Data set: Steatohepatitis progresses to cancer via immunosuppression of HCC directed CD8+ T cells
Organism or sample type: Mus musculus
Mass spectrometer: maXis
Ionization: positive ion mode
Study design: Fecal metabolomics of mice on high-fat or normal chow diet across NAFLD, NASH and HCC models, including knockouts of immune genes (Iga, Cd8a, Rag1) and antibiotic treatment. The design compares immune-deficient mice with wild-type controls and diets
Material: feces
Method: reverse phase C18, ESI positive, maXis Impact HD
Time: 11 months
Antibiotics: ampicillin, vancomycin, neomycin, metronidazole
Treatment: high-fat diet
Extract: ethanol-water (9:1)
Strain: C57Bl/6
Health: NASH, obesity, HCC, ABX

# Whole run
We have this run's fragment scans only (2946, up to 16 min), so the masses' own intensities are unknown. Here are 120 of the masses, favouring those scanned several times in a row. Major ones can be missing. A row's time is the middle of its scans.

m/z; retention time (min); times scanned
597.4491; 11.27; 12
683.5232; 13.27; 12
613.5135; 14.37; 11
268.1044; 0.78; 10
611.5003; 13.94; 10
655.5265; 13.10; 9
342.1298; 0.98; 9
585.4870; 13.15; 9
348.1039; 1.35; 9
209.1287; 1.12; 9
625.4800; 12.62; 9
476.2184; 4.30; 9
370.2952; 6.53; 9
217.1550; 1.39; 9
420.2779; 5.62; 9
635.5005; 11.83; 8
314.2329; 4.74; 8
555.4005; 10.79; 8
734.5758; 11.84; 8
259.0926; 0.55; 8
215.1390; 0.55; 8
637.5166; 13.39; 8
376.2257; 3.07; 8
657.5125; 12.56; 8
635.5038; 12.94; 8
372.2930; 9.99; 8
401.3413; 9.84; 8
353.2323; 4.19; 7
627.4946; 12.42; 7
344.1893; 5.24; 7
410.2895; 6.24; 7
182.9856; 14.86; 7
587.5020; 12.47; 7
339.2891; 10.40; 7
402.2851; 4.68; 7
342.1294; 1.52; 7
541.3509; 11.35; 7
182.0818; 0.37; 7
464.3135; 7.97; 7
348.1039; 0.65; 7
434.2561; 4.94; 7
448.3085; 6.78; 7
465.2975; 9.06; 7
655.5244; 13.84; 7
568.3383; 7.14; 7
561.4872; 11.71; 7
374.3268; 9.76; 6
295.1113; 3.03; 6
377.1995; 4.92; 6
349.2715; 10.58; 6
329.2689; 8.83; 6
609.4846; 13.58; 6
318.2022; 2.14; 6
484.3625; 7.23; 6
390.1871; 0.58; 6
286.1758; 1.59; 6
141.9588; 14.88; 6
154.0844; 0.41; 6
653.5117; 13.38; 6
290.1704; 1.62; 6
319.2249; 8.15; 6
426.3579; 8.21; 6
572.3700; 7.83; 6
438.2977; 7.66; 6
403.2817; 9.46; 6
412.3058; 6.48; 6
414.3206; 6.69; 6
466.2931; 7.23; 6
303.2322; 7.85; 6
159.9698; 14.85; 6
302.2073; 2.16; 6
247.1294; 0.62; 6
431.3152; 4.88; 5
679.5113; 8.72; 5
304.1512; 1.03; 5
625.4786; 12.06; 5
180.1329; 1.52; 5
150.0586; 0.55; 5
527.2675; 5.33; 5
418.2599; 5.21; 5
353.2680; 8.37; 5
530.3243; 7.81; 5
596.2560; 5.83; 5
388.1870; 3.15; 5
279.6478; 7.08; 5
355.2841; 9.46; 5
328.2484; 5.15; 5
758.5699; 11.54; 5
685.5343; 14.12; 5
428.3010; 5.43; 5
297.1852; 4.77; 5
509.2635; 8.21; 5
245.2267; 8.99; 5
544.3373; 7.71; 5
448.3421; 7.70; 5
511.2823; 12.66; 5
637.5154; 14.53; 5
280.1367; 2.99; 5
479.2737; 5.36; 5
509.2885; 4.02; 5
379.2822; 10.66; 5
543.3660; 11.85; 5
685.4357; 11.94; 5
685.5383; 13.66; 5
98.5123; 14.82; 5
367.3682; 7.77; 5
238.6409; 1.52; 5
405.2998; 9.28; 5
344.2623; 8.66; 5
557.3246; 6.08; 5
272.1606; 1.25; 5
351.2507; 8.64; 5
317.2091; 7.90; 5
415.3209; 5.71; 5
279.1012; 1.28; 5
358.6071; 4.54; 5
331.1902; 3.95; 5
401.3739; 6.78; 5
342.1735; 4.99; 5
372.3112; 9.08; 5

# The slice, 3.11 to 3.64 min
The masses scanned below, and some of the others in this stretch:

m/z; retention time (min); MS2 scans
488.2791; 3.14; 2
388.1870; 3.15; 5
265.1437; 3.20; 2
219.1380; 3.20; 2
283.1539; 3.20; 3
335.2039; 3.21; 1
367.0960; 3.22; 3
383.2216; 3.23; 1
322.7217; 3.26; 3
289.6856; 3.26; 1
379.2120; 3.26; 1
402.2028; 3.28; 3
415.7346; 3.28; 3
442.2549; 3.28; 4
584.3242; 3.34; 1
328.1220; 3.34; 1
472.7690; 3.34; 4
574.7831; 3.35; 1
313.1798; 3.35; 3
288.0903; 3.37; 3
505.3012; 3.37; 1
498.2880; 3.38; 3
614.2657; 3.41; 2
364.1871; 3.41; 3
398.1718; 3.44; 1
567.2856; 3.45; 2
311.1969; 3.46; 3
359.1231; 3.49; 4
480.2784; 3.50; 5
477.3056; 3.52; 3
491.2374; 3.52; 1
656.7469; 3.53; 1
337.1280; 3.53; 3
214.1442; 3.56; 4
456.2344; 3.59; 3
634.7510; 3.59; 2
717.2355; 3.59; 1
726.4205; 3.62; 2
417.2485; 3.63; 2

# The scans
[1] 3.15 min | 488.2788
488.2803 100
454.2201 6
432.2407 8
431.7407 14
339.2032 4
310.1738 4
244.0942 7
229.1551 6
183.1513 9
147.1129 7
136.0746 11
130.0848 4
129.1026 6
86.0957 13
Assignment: Fragments with one fitting formula: 147.1129 C6H15N2O2+, 129.1026 C6H13N2O+, 86.0957 C5H12N+. Possible markers: 86.0957 (leucine or isoleucine immonium).

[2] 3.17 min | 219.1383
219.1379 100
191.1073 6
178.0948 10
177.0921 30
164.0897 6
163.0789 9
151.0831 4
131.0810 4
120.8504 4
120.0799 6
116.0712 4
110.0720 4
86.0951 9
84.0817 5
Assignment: Precursor loses C2H4 to 191.1073, C3H6 to 177.0921. Fragments with one fitting formula: 84.0817 C5H10N+. Possible markers: 84.0817 (lysine or pipecolate immonium).

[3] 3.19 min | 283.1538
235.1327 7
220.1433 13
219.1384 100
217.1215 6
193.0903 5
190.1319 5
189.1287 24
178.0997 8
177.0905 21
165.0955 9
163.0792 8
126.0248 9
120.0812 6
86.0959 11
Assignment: Precursor loses CH2O2 + H2O to 219.1384. Fragments with one fitting formula: 120.0812 C8H10N+, 86.0959 C5H12N+.

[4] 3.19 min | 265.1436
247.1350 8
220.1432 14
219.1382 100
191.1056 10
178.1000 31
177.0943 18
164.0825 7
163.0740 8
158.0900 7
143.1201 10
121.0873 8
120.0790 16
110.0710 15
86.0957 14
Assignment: Precursor loses CH2O2 to 219.1382. Fragments with one fitting formula: 110.0710 C5H8N3+, 86.0957 C5H12N+. Possible markers: 110.0710 (histidine immonium).

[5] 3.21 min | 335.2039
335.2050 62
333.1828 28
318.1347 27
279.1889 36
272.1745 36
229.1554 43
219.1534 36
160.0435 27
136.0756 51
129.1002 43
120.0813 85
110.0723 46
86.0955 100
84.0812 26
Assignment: Fragments with one fitting formula: 120.0813 C8H10N+, 86.0955 C5H12N+, 84.0812 C5H10N+. Possible markers: 120.0813 (phenylalanine immonium), 86.0955 (leucine or isoleucine immonium), 84.0812 (lysine or pipecolate immonium).

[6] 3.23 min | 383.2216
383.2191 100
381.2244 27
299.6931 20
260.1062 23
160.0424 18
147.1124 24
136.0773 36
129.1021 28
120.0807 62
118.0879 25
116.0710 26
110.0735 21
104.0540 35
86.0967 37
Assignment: Fragments with one fitting formula: 147.1124 C6H15N2O2+, 120.0807 C8H10N+, 116.0710 C5H10NO2+, 86.0967 C5H12N+. Possible markers: 120.0807 (phenylalanine immonium), 86.0967 (leucine or isoleucine immonium).

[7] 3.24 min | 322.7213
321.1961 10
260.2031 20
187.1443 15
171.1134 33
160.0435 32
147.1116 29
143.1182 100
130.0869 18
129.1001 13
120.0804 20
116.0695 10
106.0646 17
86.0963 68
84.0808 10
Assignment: Fragments with one fitting formula: 120.0804 C8H10N+, 106.0646 C7H8N+, 86.0963 C5H12N+, 84.0808 C5H10N+. Possible markers: 120.0804 (phenylalanine immonium), 86.0963 (leucine or isoleucine immonium).

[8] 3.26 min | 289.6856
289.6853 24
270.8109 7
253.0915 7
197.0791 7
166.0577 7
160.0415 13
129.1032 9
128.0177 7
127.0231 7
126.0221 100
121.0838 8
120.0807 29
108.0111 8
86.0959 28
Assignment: Fragments with one fitting formula: 86.0959 C5H12N+. Possible markers: 86.0959 (leucine or isoleucine immonium).

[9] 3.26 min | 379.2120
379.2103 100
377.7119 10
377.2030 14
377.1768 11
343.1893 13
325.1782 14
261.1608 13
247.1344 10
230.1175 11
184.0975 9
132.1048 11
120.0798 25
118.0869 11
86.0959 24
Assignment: Fragments with one fitting formula: 120.0798 C8H10N+, 118.0869 C5H12NO2+, 86.0959 C5H12N+. Possible markers: 120.0798 (phenylalanine immonium), 86.0959 (leucine or isoleucine immonium).

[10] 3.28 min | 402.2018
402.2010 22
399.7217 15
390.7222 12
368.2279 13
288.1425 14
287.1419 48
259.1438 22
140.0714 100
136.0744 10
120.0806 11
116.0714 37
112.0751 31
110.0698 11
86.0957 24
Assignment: Likely formula C21H27N3O5 ([M+H]+, ion C21H28N3O5+).
Peak formulas, by exact mass: m/z 402.2010 C21H28N3O5+ (precursor); m/z 287.1419 C19H17N3+•; m/z 259.1438 C15H19N2O2+; m/z 140.0714 C7H10NO2+; m/z 120.0806 C8H10N+; m/z 116.0714 C5H10NO2+; m/z 112.0751 C6H10NO+; m/z 86.0957 C5H12N+
Structure candidates for C21H27N3O5 [M+H]+, most likely first: CC(=O)N1CCCC1C(=O)NC(Cc1ccccc1)C(=O)N1CCCC1C(=O)O (in silico): 0.11; other: 0.89

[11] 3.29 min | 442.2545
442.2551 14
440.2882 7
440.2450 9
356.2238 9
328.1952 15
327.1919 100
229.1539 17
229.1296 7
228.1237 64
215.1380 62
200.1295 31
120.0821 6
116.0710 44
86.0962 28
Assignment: Tentatively COC(=O)CCC(=O)NC(CC(C)C)C(=O)NC(C(=O)N1CCCC1C(=O)O)C(C)C or a related isomer (C21H35N3O7, [M+H]+). Likely class: Carboxylic acids and derivatives.
Peak formulas, by exact mass: m/z 442.2551 C21H36N3O7+ (precursor); m/z 327.1919 C16H27N2O5+; m/z 229.1539 C11H21N2O3+; m/z 228.1237 C11H18NO4+; m/z 215.1380 C10H19N2O3+; m/z 116.0710 C5H10NO2+; m/z 86.0962 C5H12N+
Structure candidates for C21H35N3O7 [M+H]+, most likely first: COC(=O)CCC(=O)NC(CC(C)C)C(=O)NC(C(=O)N1CCCC1C(=O)O)C(C)C: 0.11; CC(C)CC(NC(=O)CCCC(=O)O)C(=O)NC(C(=O)N1CCCC1C(=O)O)C(C)C (in silico): 0.03; other: 0.86

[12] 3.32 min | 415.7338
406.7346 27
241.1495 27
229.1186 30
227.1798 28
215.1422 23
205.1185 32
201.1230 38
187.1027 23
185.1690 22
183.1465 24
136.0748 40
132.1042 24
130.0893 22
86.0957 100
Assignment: Fragments with one fitting formula: 86.0957 C5H12N+. Possible markers: 86.0957 (leucine or isoleucine immonium).

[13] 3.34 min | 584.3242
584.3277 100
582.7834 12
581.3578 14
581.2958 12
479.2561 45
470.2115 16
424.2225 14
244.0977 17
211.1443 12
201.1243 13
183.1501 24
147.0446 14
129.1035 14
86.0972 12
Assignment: Fragments with one fitting formula: 86.0972 C5H12N+. Possible markers: 86.0972 (leucine or isoleucine immonium).

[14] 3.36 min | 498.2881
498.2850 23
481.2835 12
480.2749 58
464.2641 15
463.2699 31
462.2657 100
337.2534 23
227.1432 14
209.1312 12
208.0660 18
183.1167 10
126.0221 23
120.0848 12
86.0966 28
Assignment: Likely formula C26H43NO6S ([M+H]+, ion C26H44NO6S+). Likely class: Steroids and steroid derivatives.
Peak formulas, by exact mass: m/z 498.2850 C26H44NO6S+ (precursor); m/z 481.2835 C26H43NO5S+•; m/z 480.2749 C26H42NO5S+ (loss of H2O); m/z 462.2657 C26H40NO4S+ (loss of 2 H2O); m/z 337.2534 C24H33O+; m/z 227.1432 C16H19O+; m/z 209.1312 C16H17+; m/z 183.1167 C14H15+; m/z 126.0221 C2H8NO3S+; m/z 120.0848 C5H14NS+; m/z 86.0966 C5H12N+

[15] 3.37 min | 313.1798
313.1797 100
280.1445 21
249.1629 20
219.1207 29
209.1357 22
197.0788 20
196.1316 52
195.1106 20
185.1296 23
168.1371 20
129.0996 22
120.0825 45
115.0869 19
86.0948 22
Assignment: Precursor loses CH2O2 + H2O to 249.1629. Fragments with one fitting formula: 115.0869 C5H11N2O+.

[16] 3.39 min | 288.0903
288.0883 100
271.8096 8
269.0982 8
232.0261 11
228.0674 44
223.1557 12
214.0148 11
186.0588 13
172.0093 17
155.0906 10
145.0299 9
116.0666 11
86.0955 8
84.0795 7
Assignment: Tentative composition C12H18NO5S+. A better scan would help confirm this.

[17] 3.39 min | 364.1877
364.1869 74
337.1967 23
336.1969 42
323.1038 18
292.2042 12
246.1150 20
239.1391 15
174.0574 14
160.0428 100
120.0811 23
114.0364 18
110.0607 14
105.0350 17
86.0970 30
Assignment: Tentative composition C18H26N3O5+. A better scan would help confirm this.

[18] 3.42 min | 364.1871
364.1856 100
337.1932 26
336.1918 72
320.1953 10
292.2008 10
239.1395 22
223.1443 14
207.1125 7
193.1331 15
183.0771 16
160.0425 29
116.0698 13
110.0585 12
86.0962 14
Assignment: Tentative composition C18H26N3O5+. A better scan would help confirm this.
Peak formulas, by exact mass: m/z 364.1856 C18H26N3O5+ (precursor); m/z 336.1918 C17H26N3O4+ (loss of CO); m/z 320.1953 C17H26N3O3+ (loss of CO2); m/z 292.2008 C16H26N3O2+ (loss of C2O3); m/z 239.1395 C12H19N2O3+; m/z 223.1443 C12H19N2O2+; m/z 207.1125 C11H15N2O2+; m/z 193.1331 C11H17N2O+; m/z 183.0771 C8H11N2O3+; m/z 116.0698 C5H10NO2+; m/z 86.0962 C5H12N+

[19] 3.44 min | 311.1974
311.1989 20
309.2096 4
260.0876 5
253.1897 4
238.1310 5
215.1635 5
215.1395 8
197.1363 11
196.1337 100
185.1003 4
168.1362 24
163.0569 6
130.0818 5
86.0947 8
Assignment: Likely formula C16H26N2O4 ([M+H]+, ion C16H27N2O4+). A better scan would help confirm this.
Peak formulas, by exact mass: m/z 311.1989 C16H27N2O4+ (precursor); m/z 253.1897 C14H25N2O2+ (loss of C2H2O2); m/z 215.1635 C12H23O3+ (loss of C4H4N2O); m/z 215.1395 C10H19N2O3+ (loss of C6H8O); m/z 196.1337 C11H18NO2+

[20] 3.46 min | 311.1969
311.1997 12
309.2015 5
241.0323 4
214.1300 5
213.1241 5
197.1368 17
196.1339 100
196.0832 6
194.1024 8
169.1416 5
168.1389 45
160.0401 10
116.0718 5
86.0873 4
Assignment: Likely formula C16H26N2O4 ([M+H]+, ion C16H27N2O4+). Likely class: Carboxylic acids and derivatives.
Peak formulas, by exact mass: m/z 311.1997 C16H27N2O4+ (precursor); m/z 213.1241 C10H17N2O3+ (loss of C6H10O); m/z 196.1339 C11H18NO2+; m/z 168.1389 C10H18NO+; m/z 160.0401 C9H6NO2+
Structure candidates for C16H26N2O4 [M+H]+, most likely first: CC(C)(C)CC(=O)N1CCCC1C(=O)N1CCC(C(=O)O)C1: 0.13; CCCCCC(=O)N1CCCC1C(=O)N1CCCC1C(=O)O (in silico): 0.06; other: 0.81

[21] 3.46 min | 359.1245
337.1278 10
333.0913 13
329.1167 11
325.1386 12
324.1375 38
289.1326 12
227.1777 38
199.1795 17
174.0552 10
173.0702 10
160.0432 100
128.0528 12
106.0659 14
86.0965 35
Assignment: Fragments with one fitting formula: 106.0659 C7H8N+, 86.0965 C5H12N+. Possible markers: 86.0965 (leucine or isoleucine immonium).

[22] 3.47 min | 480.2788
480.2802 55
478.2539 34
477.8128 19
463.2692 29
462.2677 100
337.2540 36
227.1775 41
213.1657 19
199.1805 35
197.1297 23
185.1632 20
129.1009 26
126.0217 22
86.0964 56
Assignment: Composition C26H42NO5S+; not identified further. A better scan would help confirm this.

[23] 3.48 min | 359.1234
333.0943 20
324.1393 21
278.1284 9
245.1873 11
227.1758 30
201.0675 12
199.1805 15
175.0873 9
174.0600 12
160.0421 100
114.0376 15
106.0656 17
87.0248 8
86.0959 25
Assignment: Fragments with one fitting formula: 106.0656 C7H8N+, 86.0959 C5H12N+. Possible markers: 86.0959 (leucine or isoleucine immonium).

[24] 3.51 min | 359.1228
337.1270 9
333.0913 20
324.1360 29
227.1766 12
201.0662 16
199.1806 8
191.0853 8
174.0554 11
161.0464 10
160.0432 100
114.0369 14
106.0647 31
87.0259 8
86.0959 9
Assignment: Fragments with one fitting formula: 106.0647 C7H8N+, 86.0959 C5H12N+.

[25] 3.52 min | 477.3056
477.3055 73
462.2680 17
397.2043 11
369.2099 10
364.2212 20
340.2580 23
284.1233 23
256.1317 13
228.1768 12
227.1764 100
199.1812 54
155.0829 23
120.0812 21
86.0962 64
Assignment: Fragments with one fitting formula: 120.0812 C8H10N+, 86.0962 C5H12N+. Possible markers: 120.0812 (phenylalanine immonium), 86.0962 (leucine or isoleucine immonium).

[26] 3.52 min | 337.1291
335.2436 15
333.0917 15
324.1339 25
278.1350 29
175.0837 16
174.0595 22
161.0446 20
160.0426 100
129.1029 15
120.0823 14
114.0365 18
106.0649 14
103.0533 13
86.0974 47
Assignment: Fragments with one fitting formula: 129.1029 C6H13N2O+, 106.0649 C7H8N+, 103.0533 C8H7+.

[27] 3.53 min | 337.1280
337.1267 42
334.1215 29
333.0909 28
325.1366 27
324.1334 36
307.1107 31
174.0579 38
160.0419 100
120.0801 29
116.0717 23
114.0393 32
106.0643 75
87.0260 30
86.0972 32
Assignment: Fragments with one fitting formula: 120.0801 C8H10N+, 106.0643 C7H8N+, 86.0972 C5H12N+. Possible markers: 120.0801 (phenylalanine immonium), 86.0972 (leucine or isoleucine immonium).

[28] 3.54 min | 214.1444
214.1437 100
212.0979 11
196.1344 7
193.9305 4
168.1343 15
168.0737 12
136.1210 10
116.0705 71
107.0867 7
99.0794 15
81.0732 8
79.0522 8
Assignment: Likely formula C11H19NO3 ([M+H]+, ion C11H20NO3+). Likely class: Carboxylic acids and derivatives. A better scan would help confirm this.
Peak formulas, by exact mass: m/z 214.1437 C11H20NO3+ (precursor); m/z 116.0705 C5H10NO2+ (loss of C6H10O); m/z 99.0794 C6H11O+

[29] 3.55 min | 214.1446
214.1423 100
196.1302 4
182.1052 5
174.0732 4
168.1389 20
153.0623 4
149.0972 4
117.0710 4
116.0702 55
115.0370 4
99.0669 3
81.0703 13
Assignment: Likely formula C11H19NO3 ([M+H]+, ion C11H20NO3+). Likely class: Carboxylic acids and derivatives. A better scan would help confirm this.
Peak formulas, by exact mass: m/z 214.1423 C11H20NO3+ (precursor); m/z 168.1389 C10H18NO+ (loss of CH2O2); m/z 116.0702 C5H10NO2+ (loss of C6H10O); m/z 81.0703 C6H9+

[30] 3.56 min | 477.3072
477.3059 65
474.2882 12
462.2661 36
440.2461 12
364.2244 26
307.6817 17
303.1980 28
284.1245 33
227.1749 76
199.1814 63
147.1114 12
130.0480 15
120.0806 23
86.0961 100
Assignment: Tentative composition C25H41N4O5+.
Peak formulas, by exact mass: m/z 477.3059 C25H41N4O5+ (precursor); m/z 303.1980 C22H25N+•; m/z 284.1245 C12H18N3O5+; m/z 227.1749 C12H23N2O2+; m/z 199.1814 C11H23N2O+; m/z 120.0806 C8H10N+; m/z 86.0961 C5H12N+

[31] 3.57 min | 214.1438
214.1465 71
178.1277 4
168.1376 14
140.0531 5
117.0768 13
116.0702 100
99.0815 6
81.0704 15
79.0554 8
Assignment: Precursor loses CH2O2 to 168.1376. Ranked ion formulas (unconfirmed): C11H20NO3+ 0.85. Top candidate: [M+H]+ of C11H19NO3. Assuming C11H20NO3+: assigned product ions: 168.1376 C10H18NO+, 116.0702 C5H10NO2+, 81.0704 C6H9+.

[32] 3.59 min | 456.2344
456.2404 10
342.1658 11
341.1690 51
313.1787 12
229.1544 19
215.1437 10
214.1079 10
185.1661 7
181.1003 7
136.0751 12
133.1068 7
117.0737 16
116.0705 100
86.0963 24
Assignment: Fragments with one fitting formula: 116.0705 C5H10NO2+, 86.0963 C5H12N+. Possible markers: 86.0963 (leucine or isoleucine immonium).

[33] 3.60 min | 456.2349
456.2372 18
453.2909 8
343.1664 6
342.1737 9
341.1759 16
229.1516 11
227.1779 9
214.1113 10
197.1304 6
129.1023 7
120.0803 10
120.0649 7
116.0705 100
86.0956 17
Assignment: Fragments with one fitting formula: 129.1023 C6H13N2O+, 120.0803 C8H10N+, 120.0649 C4H10NO3+, 116.0705 C5H10NO2+, 86.0956 C5H12N+. Possible markers: 86.0956 (leucine or isoleucine immonium).

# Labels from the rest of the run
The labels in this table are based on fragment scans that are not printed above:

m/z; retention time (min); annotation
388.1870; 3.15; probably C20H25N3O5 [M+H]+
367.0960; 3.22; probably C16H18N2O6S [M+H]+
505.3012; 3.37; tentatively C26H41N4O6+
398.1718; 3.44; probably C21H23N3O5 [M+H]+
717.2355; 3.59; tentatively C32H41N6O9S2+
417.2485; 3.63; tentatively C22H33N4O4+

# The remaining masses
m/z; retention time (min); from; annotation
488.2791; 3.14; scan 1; unknown
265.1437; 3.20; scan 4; unknown
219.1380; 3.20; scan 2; unknown
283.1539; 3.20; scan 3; unknown
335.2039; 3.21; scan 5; unknown
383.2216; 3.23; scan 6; unknown
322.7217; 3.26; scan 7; unknown
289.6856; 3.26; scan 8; unknown
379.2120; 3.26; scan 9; unknown
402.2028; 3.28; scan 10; probably C21H27N3O5 [M+H]+
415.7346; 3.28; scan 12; unknown
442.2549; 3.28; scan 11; tentatively COC(=O)CCC(=O)NC(CC(C)C)C(=O)NC(C(=O)N1CCCC1C(=O)O)C(C)C or an isomer, C21H35N3O7 [M+H]+
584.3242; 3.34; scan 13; unknown
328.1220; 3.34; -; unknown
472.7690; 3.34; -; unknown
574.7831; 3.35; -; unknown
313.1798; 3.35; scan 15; unknown
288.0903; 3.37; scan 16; tentatively C12H18NO5S+
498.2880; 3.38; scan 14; probably C26H43NO6S [M+H]+
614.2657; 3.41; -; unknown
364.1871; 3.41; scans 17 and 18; tentatively C18H26N3O5+
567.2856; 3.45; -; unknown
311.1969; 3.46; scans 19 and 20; probably C16H26N2O4 [M+H]+
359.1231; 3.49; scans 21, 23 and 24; unknown
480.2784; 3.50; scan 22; probably C26H42NO5S+
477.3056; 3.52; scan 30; tentatively C25H41N4O5+
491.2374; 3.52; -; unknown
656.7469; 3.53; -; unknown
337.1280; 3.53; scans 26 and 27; unknown
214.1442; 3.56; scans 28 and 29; probably C11H19NO3 [M+H]+
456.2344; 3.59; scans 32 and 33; unknown
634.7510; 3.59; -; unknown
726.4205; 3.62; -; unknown